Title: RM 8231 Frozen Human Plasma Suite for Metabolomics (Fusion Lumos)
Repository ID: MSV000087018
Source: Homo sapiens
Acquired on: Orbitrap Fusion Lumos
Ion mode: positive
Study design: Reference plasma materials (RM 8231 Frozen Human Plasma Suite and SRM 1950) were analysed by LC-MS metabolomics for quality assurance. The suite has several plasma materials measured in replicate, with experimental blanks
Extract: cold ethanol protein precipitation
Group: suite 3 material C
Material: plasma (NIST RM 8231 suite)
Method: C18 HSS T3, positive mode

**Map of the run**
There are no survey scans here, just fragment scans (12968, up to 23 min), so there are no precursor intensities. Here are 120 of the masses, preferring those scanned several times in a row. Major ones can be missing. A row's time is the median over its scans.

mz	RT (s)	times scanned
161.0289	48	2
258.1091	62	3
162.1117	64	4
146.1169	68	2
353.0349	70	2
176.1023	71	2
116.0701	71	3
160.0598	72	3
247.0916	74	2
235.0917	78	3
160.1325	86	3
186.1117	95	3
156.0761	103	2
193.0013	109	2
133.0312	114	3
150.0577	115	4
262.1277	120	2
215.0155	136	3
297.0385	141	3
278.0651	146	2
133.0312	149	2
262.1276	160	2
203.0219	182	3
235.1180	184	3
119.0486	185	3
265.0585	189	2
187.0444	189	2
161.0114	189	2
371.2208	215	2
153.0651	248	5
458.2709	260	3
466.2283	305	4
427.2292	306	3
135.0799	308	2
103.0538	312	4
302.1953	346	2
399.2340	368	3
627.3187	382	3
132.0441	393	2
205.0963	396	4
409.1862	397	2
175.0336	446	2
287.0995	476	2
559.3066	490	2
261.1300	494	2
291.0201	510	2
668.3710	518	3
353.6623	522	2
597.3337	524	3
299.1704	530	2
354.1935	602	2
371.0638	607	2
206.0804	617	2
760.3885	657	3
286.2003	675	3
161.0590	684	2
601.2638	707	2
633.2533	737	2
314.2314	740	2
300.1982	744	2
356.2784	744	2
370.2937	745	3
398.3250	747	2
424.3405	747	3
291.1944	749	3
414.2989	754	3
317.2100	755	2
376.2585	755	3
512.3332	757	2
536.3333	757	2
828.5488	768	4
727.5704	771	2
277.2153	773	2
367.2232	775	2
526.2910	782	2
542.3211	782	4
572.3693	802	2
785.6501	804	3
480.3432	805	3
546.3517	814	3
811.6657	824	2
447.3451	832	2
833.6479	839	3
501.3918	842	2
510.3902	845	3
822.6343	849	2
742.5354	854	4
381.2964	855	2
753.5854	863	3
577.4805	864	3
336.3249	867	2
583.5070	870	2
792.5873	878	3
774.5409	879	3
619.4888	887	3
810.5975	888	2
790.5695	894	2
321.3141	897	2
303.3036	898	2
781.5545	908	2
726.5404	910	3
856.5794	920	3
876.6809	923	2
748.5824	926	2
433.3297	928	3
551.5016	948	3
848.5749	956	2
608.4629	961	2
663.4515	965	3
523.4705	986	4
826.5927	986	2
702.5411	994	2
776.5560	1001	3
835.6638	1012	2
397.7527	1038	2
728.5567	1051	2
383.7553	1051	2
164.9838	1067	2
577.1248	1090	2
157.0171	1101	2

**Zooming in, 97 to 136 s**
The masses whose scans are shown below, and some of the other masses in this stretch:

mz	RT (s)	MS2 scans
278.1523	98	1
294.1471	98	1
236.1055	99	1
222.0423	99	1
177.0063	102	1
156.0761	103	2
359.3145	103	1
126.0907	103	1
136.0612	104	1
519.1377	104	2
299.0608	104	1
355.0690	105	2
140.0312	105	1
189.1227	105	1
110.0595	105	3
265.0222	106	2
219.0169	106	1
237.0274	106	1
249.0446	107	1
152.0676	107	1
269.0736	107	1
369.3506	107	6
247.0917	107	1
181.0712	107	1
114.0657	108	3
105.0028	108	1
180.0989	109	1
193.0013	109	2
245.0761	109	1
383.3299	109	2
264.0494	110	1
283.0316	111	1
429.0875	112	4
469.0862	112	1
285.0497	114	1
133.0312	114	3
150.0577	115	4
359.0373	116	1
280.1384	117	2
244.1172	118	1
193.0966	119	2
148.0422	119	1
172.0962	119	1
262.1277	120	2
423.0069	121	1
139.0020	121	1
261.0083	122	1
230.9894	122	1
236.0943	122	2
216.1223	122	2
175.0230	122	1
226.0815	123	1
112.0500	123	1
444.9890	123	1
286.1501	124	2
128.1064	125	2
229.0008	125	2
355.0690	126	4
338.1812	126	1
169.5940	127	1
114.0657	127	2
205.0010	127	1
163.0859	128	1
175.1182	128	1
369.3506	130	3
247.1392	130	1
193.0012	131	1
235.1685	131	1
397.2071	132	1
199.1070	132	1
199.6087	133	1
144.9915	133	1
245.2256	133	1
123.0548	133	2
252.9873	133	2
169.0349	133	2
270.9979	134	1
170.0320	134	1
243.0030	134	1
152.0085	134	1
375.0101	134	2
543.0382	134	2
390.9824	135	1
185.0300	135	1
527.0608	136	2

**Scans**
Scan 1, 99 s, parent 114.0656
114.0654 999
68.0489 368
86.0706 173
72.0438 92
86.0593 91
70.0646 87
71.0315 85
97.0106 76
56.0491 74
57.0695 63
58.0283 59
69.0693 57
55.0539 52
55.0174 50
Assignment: Ion C4H8N3O+, likely [M+H]+ of C4H7N3O; structure open.

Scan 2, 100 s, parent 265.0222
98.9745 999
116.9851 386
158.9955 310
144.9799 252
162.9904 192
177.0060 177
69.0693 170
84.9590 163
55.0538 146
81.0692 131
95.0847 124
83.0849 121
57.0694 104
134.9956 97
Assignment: Likely calcium adduct ion: CaC7H13O8+. A better scan would help confirm this.

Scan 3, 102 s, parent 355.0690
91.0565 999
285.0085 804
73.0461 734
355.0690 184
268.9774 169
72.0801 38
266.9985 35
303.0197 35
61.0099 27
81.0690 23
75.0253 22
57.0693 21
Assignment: Likely siloxane background ion.

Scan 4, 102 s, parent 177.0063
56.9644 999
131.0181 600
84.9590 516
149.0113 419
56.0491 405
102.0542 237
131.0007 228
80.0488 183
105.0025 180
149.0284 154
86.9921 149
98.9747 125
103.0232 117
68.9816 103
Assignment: Likely metal adduct ion.

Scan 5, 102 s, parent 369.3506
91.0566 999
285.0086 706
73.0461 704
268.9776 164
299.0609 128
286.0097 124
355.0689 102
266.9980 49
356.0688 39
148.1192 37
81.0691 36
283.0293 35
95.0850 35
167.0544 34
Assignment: Likely siloxane background ion.

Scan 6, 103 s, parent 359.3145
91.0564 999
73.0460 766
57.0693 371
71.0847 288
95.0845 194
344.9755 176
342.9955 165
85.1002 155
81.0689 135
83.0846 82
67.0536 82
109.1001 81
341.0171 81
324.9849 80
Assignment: The ion is C21H43O4+.

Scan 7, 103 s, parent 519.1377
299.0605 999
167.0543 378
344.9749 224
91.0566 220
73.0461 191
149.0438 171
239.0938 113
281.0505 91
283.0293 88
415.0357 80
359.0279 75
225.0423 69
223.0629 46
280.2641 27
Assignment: Likely siloxane background ion.

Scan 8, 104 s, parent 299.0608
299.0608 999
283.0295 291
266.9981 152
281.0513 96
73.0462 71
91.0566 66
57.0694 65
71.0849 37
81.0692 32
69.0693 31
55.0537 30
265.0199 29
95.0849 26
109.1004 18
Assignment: Low-mass fragments fit 95.0849 C7H11+, 81.0692 C6H9+, 71.0849 C5H11+, 69.0693 C5H9+, 57.0694 C4H9+, 55.0537 C4H7+. Formula: undetermined. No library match.

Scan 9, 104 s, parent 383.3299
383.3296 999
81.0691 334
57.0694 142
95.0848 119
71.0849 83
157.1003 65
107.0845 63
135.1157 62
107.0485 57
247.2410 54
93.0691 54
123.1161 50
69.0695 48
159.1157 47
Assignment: [M+H]+ of C27H42O; a weak lead is 3,5-cholestadien-7-one, CC(C)CCCC(C)C1CCC2C3C(=O)C=C4C=CCCC4(C)C3CCC12C or something close to it. Class: Steroids and steroid derivatives.
Ranked candidates for C27H42O [M+H]+: 3,5-cholestadien-7-one, CC(C)CCCC(C)C1CCC2C3C(=O)C=C4C=CCCC4(C)C3CCC12C (0.41); CC(C)CCCC(C)C1CCC2C3=CC=C4CC(=O)CCC4(C)C3CCC21C (0.20); CC(C)CCCC(C)C1CCC2C3=CC(=O)C4CC=CCC4(C)C3CCC21C (0.06); none of these (0.33)
Fragment ions: 383.3296 = C27H43O+ precursor; 247.2410 = C18H31+; 159.1157 = C12H15+; 157.1003 = C12H13+; 135.1157 = C10H15+; 123.1161 = C9H15+; 107.0845 = C8H11+; 107.0485 = C7H7O+; 95.0848 = C7H11+; 93.0691 = C7H9+; 81.0691 = C6H9+; 71.0849 = C5H11+; 69.0695 = C5H9+; 57.0694 = C4H9+

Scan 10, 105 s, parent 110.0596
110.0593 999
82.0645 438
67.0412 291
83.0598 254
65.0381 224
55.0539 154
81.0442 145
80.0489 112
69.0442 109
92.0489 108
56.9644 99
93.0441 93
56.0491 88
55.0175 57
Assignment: Ion C6H8NO+, likely [M+H]+ of C6H7NO; structure open.
Fragment ions: 110.0593 = C6H8NO+ precursor; 92.0489 = C6H6N+ (H2O lost); 82.0645 = C5H8N+ (CO lost); 80.0489 = C5H6N+ (CH2O lost); 65.0381 = C5H5+ (CH3NO lost); 56.0491 = C3H6N+ (C3H2O lost); 55.0539 = C4H7+ (C2HNO lost); 55.0175 = C3H3O+ (C3H5N lost)

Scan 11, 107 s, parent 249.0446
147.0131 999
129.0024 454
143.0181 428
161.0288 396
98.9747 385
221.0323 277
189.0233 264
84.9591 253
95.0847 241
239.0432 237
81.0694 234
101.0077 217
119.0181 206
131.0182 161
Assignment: Mass differences fit C2H4O2 to 189.0233. Formula: undetermined. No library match.

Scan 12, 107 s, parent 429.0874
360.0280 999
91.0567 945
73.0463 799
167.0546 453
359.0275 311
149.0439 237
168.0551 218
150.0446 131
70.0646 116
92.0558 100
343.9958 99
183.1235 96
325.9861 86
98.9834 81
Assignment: Likely siloxane background ion. A better scan would help confirm this.

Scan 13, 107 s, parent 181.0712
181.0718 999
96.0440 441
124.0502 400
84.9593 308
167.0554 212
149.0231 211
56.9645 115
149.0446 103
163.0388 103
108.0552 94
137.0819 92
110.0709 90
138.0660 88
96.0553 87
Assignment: Ion C7H9N4O2+, likely [M+H]+ of C7H8N4O2; structure open.
Fragment ions: 181.0718 = C7H9N4O2+ precursor; 167.0554 = C6H7N4O2+ (CH2 lost); 149.0446 = C6H5N4O+ (CH4O lost); 138.0660 = C6H8N3O+ (HNCO lost); 137.0819 = C6H9N4+ (CO2 lost); 124.0502 = C5H6N3O+ (C2H3NO lost); 110.0709 = C5H8N3+ (C2HNO2 lost); 108.0552 = C5H6N3+ (C2H3NO2 lost); 96.0553 = C4H6N3+ (C3H3NO2 lost); 96.0440 = C5H6NO+ (C2H3N3O lost)

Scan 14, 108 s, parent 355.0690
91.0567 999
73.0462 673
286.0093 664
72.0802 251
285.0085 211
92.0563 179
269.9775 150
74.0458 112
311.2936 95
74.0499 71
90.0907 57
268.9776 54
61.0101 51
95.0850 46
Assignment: Low-mass fragments fit 90.0907 C4H12NO+, 72.0802 C4H10N+. Formula: undetermined. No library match.

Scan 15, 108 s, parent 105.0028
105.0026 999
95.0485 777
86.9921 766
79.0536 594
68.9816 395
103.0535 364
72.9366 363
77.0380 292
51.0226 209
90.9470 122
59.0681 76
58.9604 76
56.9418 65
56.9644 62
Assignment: Mass differences fit H2O to 86.9921, 2 H2O to 68.9816. Formula: undetermined. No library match.

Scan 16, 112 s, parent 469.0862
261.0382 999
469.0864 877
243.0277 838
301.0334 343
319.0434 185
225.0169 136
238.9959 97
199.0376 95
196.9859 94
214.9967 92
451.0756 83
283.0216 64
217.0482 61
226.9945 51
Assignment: Formula candidates: C14H23N4O10P2+ 0.09. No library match.

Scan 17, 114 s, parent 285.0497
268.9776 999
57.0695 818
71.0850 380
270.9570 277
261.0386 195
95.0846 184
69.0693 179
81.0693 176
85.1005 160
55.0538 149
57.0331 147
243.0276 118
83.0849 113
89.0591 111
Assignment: Ion formula probably C12H11F2N2O2S+. This spectrum alone may not be enough to confirm it.

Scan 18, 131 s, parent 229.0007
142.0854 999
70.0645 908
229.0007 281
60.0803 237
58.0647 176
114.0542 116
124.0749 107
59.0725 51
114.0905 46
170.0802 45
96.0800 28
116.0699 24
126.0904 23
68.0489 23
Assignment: Formula: undetermined. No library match.

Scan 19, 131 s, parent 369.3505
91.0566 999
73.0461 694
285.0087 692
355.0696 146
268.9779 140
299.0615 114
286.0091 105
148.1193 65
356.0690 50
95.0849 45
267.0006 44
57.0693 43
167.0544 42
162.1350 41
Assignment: Likely siloxane background ion.

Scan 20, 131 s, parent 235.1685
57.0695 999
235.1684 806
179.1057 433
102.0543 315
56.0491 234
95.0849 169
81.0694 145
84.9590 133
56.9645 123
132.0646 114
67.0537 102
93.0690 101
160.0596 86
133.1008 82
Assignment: [M+H]+ of C15H22O2; a weak lead is 3,5-Ditert-butyl-4-hydroxybenzaldehyde, CC(C)(C)c1cc(C=O)cc(C(C)(C)C)c1O or something close to it.
Ranked candidates for C15H22O2 [M+H]+: 3,5-Ditert-butyl-4-hydroxybenzaldehyde, CC(C)(C)c1cc(C=O)cc(C(C)(C)C)c1O (0.35); 3,5-Di-tert-butylsalicylaldehyde, CC(C)(C)c1cc(C=O)c(O)c(C(C)(C)C)c1 (0.12); none of these (0.53)
Fragment ions: 235.1684 = C15H23O2+ precursor; 179.1057 = C11H15O2+ (C4H8 lost); 133.1008 = C10H13+; 95.0849 = C7H11+; 93.0690 = C7H9+; 81.0694 = C6H9+; 67.0537 = C5H7+; 57.0695 = C4H9+

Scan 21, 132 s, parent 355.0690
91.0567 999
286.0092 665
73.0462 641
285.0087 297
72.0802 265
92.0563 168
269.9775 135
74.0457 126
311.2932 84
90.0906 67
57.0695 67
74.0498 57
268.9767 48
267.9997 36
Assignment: Low-mass fragments fit 90.0906 C4H12NO+, 72.0802 C4H10N+, 57.0695 C4H9+. Formula: undetermined. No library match.

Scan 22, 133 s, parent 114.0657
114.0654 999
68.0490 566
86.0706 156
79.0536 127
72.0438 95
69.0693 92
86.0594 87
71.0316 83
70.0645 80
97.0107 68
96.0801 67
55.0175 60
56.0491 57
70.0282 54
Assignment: Ion C4H8N3O+, likely [M+H]+ of C4H7N3O; structure open.

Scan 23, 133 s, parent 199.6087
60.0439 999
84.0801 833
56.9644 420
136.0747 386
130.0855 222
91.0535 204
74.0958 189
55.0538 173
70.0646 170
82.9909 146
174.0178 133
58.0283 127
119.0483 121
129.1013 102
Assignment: Formula: undetermined. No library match.

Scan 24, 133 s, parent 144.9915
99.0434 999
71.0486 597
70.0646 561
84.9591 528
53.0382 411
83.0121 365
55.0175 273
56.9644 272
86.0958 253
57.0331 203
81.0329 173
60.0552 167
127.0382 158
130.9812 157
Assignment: Low-mass fragments fit 83.0121 C4H3O2+. Formula: undetermined. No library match.

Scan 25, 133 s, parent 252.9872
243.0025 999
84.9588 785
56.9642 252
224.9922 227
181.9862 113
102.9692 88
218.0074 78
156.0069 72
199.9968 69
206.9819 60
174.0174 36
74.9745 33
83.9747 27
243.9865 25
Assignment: Likely calcium adduct ion: CaC6H5N4O5+.

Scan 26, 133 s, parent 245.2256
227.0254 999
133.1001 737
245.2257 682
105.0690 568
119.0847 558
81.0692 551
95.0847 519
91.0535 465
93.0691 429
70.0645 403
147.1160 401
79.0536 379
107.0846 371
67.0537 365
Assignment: Low-mass fragments fit 147.1160 C11H15+, 133.1001 C10H13+, 119.0847 C9H11+, 107.0846 C8H11+, 105.0690 C8H9+, 95.0847 C7H11+, 93.0691 C7H9+, 91.0535 C7H7+, 81.0692 C6H9+, 79.0536 C6H7+, 67.0537 C5H7+. Possible markers: 91.0535 (benzyl or tropylium). Formula: undetermined. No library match.

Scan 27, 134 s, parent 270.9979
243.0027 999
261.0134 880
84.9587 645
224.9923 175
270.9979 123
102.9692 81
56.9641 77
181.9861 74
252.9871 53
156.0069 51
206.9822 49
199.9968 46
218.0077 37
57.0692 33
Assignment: Likely calcium adduct ion: CaC6H7N4O6+.

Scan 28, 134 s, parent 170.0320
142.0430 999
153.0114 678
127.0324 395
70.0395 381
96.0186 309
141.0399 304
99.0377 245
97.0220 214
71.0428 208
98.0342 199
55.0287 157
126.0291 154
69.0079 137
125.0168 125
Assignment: Low-mass fragments fit 98.0342 C3H4N3O+, 96.0186 C3H2N3O+, 70.0395 C2H4N3+, 69.0079 C2HN2O+, 55.0287 C2H3N2+. Formula: undetermined. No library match.

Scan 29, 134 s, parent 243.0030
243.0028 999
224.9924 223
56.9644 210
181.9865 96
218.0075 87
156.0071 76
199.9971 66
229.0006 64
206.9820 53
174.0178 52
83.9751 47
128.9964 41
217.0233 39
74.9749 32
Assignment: Likely calcium adduct ion: CaC5H7N4O5+.

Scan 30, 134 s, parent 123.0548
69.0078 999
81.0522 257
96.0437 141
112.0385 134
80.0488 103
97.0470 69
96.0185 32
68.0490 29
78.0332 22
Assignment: [M+H]+ of C6H6N2O, probably Nicotinamide, NC(=O)c1cccnc1. Class: Pyridines and derivatives.
Ranked candidates for C6H6N2O [M+H]+: Nicotinamide, NC(=O)c1cccnc1 (0.72); 1-isocyanato-2H-pyridine, O=C=NN1C=CC=CC1 (0.04); none of these (0.24)
Fragment ions: 96.0437 = C5H6NO+ (HCN lost); 80.0488 = C5H6N+ (HNCO lost); 69.0078 = C2HN2O+ (C4H6 lost)

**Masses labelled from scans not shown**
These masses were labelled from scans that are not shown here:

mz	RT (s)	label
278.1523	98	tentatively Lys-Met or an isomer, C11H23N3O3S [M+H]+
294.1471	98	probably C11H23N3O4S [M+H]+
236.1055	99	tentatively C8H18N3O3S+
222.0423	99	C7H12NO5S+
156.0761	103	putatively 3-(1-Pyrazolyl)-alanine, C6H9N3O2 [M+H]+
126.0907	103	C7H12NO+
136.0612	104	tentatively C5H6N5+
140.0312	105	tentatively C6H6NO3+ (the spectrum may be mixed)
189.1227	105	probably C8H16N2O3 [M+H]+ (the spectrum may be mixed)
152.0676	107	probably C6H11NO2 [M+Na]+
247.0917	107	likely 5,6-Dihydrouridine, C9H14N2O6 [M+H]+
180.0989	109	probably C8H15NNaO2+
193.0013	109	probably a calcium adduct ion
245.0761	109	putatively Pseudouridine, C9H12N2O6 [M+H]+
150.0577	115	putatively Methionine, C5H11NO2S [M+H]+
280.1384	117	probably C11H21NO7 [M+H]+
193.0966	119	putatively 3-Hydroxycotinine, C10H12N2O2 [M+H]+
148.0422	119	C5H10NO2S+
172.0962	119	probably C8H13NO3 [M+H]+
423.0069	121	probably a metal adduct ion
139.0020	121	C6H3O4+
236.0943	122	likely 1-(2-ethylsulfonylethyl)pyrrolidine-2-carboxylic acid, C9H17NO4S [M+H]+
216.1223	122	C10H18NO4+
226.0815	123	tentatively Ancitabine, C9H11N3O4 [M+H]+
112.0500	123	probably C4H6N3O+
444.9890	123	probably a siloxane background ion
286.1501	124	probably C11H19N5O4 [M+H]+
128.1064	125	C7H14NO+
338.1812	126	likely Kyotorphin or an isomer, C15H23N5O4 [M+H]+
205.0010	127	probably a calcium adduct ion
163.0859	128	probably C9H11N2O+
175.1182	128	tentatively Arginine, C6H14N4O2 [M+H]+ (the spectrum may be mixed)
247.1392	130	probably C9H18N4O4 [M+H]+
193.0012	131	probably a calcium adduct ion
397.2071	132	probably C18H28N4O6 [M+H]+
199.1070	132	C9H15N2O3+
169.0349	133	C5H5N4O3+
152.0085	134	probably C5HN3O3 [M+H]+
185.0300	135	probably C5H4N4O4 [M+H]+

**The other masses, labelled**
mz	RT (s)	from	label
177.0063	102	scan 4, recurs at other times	probably a metal adduct ion (perhaps background, or a peak's tail)
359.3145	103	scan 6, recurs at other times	probably C21H43O4+ (perhaps background, or a peak's tail)
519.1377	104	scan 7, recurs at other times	probably a siloxane background ion (perhaps background, or a peak's tail)
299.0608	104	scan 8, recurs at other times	unknown (perhaps background, or a peak's tail)
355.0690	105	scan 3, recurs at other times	probably a siloxane background ion (perhaps background, or a peak's tail)
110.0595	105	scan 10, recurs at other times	probably C6H7NO [M+H]+ (perhaps background, or a peak's tail)
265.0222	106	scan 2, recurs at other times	probably a calcium adduct ion (perhaps background, or a peak's tail)
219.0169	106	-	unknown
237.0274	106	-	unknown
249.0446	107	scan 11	unknown
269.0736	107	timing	probably [M+Na]+ of the molecule that gives 247.0917 (likely 5,6-Dihydrouridine)
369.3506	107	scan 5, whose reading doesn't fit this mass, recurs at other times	unknown (perhaps background, or a peak's tail)
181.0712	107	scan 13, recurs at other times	probably C7H8N4O2 [M+H]+ (perhaps background, or a peak's tail)
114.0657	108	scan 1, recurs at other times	probably C4H7N3O [M+H]+ (perhaps background, or a peak's tail)
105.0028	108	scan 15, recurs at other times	unknown (perhaps background, or a peak's tail)
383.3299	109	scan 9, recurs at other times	tentatively 3,5-cholestadien-7-one or an isomer, C27H42O [M+H]+ (perhaps background, or a peak's tail)
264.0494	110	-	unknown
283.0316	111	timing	probably [M+K]+ of the molecule that gives 245.0761 (putatively Pseudouridine)
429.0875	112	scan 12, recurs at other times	probably a siloxane background ion (perhaps background, or a peak's tail)
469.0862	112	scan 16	unknown
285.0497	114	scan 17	tentatively C12H11F2N2O2S+
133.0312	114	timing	probably [M+H-NH3]+ of the molecule that gives 150.0577 (putatively Methionine)
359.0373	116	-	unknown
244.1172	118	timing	probably [M+H-2H2O]+ of the molecule that gives 280.1384 (C11H21NO7)
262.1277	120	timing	probably [M+H-H2O]+ of the molecule that gives 280.1384 (C11H21NO7)
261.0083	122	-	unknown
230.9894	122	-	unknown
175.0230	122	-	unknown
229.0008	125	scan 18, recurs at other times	unknown (perhaps background, or a peak's tail)
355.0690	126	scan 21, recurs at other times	unknown (perhaps background, or a peak's tail)
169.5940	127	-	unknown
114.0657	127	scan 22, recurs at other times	probably C4H7N3O [M+H]+ (perhaps background, or a peak's tail)
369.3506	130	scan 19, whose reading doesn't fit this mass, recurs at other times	unknown (perhaps background, or a peak's tail)
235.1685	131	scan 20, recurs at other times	tentatively 3,5-Ditert-butyl-4-hydroxybenzaldehyde or an isomer, C15H22O2 [M+H]+, usually a lab contaminant (perhaps background, or a peak's tail)
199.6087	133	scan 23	unknown
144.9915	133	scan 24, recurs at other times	unknown (perhaps background, or a peak's tail)
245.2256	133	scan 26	unknown
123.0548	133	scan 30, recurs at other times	likely Nicotinamide, C6H6N2O [M+H]+ (perhaps background, or a peak's tail)
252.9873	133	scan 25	probably a calcium adduct ion
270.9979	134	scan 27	probably a calcium adduct ion
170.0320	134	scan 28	unknown
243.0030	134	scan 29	probably a calcium adduct ion
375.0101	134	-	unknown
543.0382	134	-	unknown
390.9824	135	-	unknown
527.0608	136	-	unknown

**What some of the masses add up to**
- At 107 s, 2 masses probably come from one molecule, likely 5,6-Dihydrouridine (C9H14N2O6): 247.0917 [M+H]+ and 269.0736 [M+Na]+.
- At 109 s, 2 masses probably come from one molecule, putatively Pseudouridine (C9H12N2O6): 245.0761 [M+H]+ and 283.0316 [M+K]+.
- At 115 s, 2 masses probably come from one molecule, putatively Methionine (C5H11NO2S): 150.0577 [M+H]+ and 133.0312 [M+H-NH3]+.
- At 117 s, 3 masses probably come from one molecule, C11H21NO7: 280.1384 [M+H]+, 262.1277 [M+H-H2O]+ and 244.1172 [M+H-2H2O]+.